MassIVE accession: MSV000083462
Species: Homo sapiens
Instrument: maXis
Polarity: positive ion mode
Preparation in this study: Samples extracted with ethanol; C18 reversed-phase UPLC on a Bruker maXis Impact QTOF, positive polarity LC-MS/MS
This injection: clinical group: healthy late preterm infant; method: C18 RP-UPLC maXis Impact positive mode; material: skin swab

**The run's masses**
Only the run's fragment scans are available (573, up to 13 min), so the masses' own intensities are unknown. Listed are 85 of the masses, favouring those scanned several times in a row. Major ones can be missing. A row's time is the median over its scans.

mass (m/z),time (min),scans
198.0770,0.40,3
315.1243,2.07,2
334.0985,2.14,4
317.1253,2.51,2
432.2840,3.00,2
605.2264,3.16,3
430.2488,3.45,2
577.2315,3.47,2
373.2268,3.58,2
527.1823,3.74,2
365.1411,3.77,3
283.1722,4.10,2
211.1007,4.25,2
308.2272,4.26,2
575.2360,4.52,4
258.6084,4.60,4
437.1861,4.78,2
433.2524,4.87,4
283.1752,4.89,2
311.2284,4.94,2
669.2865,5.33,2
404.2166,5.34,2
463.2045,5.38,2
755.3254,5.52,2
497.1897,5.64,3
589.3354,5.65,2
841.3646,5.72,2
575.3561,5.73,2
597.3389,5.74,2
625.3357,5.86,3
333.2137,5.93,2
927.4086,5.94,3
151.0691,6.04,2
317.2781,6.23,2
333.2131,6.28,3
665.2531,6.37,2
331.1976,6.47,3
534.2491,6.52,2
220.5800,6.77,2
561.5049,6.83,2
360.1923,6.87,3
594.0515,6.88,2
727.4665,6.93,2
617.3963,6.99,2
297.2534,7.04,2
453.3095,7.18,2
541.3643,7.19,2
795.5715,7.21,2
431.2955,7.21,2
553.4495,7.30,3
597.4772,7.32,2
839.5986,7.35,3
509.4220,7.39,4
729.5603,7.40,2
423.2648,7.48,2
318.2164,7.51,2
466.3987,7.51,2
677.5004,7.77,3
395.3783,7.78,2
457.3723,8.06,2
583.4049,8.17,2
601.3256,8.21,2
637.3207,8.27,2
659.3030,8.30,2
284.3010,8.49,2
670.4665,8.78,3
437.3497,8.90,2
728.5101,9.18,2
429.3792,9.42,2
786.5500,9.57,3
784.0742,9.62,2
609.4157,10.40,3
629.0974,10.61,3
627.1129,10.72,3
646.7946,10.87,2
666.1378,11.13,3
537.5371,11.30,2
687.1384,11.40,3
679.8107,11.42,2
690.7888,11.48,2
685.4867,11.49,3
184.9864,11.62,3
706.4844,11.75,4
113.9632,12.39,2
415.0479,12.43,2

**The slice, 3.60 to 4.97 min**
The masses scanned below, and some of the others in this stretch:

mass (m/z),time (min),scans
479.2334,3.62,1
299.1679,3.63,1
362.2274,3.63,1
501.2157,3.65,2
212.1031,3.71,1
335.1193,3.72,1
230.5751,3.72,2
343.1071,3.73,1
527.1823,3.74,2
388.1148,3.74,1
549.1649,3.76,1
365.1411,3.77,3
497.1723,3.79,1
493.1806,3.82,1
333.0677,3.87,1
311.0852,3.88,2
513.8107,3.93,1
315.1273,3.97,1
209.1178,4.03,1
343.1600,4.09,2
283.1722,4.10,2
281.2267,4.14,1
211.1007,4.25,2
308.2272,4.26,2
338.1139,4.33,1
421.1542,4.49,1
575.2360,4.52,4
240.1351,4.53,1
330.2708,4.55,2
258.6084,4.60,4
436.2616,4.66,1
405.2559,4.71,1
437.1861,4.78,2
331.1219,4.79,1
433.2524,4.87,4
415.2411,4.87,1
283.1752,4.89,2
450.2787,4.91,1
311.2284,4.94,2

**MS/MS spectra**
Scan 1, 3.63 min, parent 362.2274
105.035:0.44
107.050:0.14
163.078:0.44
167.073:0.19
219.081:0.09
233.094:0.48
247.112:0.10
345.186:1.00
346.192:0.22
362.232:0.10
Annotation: Formula candidates: C21H33NO2P+, score 0.09.

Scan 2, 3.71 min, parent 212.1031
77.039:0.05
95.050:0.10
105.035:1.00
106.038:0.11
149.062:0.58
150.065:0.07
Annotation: Formula candidates: C9H14N3O3+, score 0.83. Top candidate: [M+H]+ of C9H13N3O3. Assuming C9H14N3O3+: fragments: 105.035 C7H5O+, 95.050 C6H7O+, 77.039 C6H5+.

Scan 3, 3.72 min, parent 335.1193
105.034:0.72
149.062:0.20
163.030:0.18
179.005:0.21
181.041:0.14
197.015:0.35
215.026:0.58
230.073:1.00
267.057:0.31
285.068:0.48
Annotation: Neutral losses: C5H8 to 267.057. Formula candidates: C15H19N4O3S+, score 0.12.

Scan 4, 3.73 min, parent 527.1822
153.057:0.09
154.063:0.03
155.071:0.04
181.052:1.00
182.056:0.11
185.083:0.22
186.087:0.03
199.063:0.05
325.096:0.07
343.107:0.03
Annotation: Tentatively COc1cc(C(=O)OCC2OC(Oc3cc(OC)c(OC)c(OC)c3)C(O)C(O)C2O)cc(OC)c1O or a related isomer (C24H30O13, [M+H]+). (p = 0.53). Likely class: Tannins.
Structure candidates for C24H30O13 [M+H]+, most likely first:
- COc1cc(C(=O)OCC2OC(Oc3cc(OC)c(OC)c(OC)c3)C(O)C(O)C2O)cc(OC)c1O 12%
- COc1cc(OC)c(OC2OC(COC(=O)c3cc(OC)c(O)c(OC)c3)C(O)C(O)C2O)c(OC)c1 (in silico) 4%
- not listed 84%
Assigned peaks:
- 153.057 C8H9O3+
- 155.071 C8H11O3+
- 181.052 C9H9O4+
- 185.083 C9H13O4+
- 199.063 C9H11O5+
- 325.096 C15H17O8+

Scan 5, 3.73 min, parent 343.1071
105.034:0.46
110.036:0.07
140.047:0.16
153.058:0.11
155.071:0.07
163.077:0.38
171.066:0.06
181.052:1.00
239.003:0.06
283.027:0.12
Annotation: The ion is C15H19O9+. A better scan would help confirm this. Much of the strong signal is not assigned to this ion.

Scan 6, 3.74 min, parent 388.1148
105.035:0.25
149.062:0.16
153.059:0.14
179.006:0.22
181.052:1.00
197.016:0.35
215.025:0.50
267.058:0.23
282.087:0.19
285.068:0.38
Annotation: Formula candidates: C19H22N3O2S2+, score 0.21.

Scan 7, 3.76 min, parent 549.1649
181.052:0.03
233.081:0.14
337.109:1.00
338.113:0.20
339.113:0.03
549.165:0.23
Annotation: Appears at about the same time as scan 4, and together they fit one molecule, C24H30O13, as [M+H]+ there and [M+Na]+ here. Tentatively COc1cc(C(=O)OCC2OC(Oc3cc(OC)c(OC)c(OC)c3)C(O)C(O)C2O)cc(OC)c1O or a related isomer (C24H30O13, [M+Na]+). Another ion of the same compound would help confirm this. (p = 0.51).
Assigned peaks:
- 337.109 C11H22NaO10+
- 549.165 C24H30NaO13+ (precursor)

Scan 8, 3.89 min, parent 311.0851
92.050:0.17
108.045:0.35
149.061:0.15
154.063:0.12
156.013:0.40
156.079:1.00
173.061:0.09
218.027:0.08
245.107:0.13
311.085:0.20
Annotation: Tentatively Sulfadimethoxine, COc1cc(NS(=O)(=O)c2ccc(N)cc2)nc(OC)n1 (C12H14N4O4S, [M+H]+). A better scan would help confirm this. (p = 0.54).
Structure candidates for C12H14N4O4S [M+H]+, most likely first:
- Sulfadimethoxine, COc1cc(NS(=O)(=O)c2ccc(N)cc2)nc(OC)n1 54%
- sulphamoprine, COc1cc(OC)nc(NS(=O)(=O)c2ccc(N)cc2)n1 6%
- Sulfadoxine, COc1ncnc(NS(=O)(=O)c2ccc(N)cc2)c1OC 3%
- not listed 37%
Assigned peaks:
- 92.050 C6H6N+
- 108.045 C6H6NO+
- 149.061 C9H9O2+ loss of C3H6N4O2S
- 156.013 C6H6NO2S+ loss of C6H9N3O2
- 218.027 C11H8NO2S+ loss of CH7N3O2

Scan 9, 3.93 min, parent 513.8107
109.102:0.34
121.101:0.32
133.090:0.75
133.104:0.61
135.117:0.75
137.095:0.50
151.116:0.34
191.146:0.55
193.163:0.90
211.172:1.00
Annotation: Small ions: 109.102 C8H13+.

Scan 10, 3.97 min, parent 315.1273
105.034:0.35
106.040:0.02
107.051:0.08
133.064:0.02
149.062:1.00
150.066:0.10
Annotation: Likely Diethylene glycol dibenzoate, O=C(OCCOCCOC(=O)c1ccccc1)c1ccccc1 or a close isomer (C18H18O5, [M+H]+). (p = 0.89).
Structure candidates for C18H18O5 [M+H]+, most likely first:
- Diethylene glycol dibenzoate, O=C(OCCOCCOC(=O)c1ccccc1)c1ccccc1 48%
- not listed 52%
Assigned peaks:
- 105.034 C7H5O+
- 107.051 C7H7O+
- 149.062 C9H9O2+ loss of C9H10O3

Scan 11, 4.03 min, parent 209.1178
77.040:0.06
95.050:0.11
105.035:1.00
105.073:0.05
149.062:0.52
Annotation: C12H17O3+; most likely C12H16O3 as [M+H]+. No structure assigned. A better scan would help confirm this. (p = 0.93).
Structure candidates for C12H16O3 [M+H]+, most likely first:
- 2-propoxyethyl benzoate, CCCOCCOC(=O)c1ccccc1 30%
- 2-propan-2-yloxyethyl benzoate, CC(C)OCCOC(=O)c1ccccc1 8%
- not listed 62%
Assigned peaks:
- 77.040 C6H5+ loss of C6H12O3
- 95.050 C6H7O+ loss of C6H10O2
- 105.035 C7H5O+ loss of C5H12O2

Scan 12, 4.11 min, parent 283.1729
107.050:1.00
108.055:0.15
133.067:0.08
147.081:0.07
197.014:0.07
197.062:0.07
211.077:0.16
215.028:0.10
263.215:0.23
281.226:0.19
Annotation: Best ion formula, uncertain: C19H23O2+. (p = 0.61).
Assigned peaks:
- 107.050 C7H7O+ loss of C12H16O
- 133.067 C9H9O+ loss of C10H14O
- 147.081 C10H11O+ loss of C9H12O
- 197.062 C13H9O2+ loss of C6H14
- 211.077 C14H11O2+ loss of C5H12

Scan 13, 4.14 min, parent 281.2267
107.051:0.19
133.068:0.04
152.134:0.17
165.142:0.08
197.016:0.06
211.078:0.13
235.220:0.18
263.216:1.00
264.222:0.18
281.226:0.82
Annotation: Neutral losses: H2O to 263.216, CH2O2 to 235.220.

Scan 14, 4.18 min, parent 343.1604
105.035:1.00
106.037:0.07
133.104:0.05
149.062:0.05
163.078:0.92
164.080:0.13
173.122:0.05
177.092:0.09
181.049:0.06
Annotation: Best ion formula, uncertain: C18H20FN4O2+. A better scan would help confirm this. (p = 0.62).
Assigned peaks:
- 133.104 C7H14FO+
- 177.092 C11H13O2+ loss of C7H7FN4

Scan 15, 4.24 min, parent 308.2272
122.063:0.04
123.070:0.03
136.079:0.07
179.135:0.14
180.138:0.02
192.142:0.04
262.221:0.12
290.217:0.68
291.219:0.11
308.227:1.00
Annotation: Neutral losses: H2O to 290.217, CH2O2 to 262.221.

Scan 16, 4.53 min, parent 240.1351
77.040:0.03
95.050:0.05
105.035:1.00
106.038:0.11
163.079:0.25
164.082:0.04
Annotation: Formula candidates: C11H18N3O3+, score 0.48.

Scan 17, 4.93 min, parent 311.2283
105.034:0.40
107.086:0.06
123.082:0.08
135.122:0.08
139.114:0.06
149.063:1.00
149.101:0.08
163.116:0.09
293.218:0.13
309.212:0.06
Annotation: Neutral losses: H2O to 293.218. Small ions: 107.086 C8H11+.

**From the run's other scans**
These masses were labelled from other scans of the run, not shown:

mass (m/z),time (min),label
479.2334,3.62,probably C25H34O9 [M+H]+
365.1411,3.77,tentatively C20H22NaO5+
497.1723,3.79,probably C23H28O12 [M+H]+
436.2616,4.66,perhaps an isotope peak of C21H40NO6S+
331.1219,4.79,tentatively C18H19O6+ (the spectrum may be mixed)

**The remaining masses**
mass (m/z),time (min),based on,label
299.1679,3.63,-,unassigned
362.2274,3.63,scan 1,unassigned
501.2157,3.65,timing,probably [M+Na]+ of the molecule that gives 479.2334 (C25H34O9)
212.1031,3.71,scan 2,unassigned
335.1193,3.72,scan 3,unassigned
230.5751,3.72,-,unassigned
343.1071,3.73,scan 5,probably C15H19O9+ (the spectrum may be mixed)
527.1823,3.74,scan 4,"tentatively COc1cc(C(=O)OCC2OC(Oc3cc(OC)c(OC)c(OC)c3)C(O)C(O)C2O)cc(OC)c1O or an isomer, C24H30O13 [M+H]+"
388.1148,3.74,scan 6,unassigned
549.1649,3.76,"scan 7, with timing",probably [M+Na]+ of the molecule that gives 527.1823 (C24H30O13)
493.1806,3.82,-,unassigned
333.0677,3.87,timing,"probably [M+Na]+ of the molecule that gives 311.0852 (tentatively Sulfadimethoxine), often an added standard"
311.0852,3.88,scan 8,"tentatively Sulfadimethoxine, C12H14N4O4S [M+H]+, often an added standard"
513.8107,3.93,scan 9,unassigned
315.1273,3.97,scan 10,"likely Diethylene glycol dibenzoate or an isomer, C18H18O5 [M+H]+, usually a lab contaminant"
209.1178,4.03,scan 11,probably C12H16O3 [M+H]+
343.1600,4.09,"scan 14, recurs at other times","tentatively C18H20FN4O2+ (perhaps background, or a peak's tail)"
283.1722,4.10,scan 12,tentatively C19H23O2+
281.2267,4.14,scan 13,unassigned
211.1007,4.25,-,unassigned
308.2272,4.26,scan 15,unassigned
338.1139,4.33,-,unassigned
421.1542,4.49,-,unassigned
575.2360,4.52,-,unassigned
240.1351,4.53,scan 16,unassigned
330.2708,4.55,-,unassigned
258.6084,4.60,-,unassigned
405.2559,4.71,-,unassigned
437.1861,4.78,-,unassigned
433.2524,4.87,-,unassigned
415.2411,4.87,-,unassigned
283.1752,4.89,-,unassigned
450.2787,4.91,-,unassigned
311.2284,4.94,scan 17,unassigned

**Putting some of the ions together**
- At 3.62 min, 2 masses probably come from one molecule, C25H34O9: 479.2334 [M+H]+ and 501.2157 [M+Na]+.
- At 3.74 min, 2 masses probably come from one molecule, tentatively COc1cc(C(=O)OCC2OC(Oc3cc(OC)c(OC)c(OC)c3)C(O)C(O)C2O)cc(OC)c1O or an isomer (C24H30O13): 527.1823 [M+H]+ and 549.1649 [M+Na]+.
- At 3.88 min, 2 masses probably come from one molecule, tentatively Sulfadimethoxine (C12H14N4O4S), often an added standard: 311.0852 [M+H]+ and 333.0677 [M+Na]+.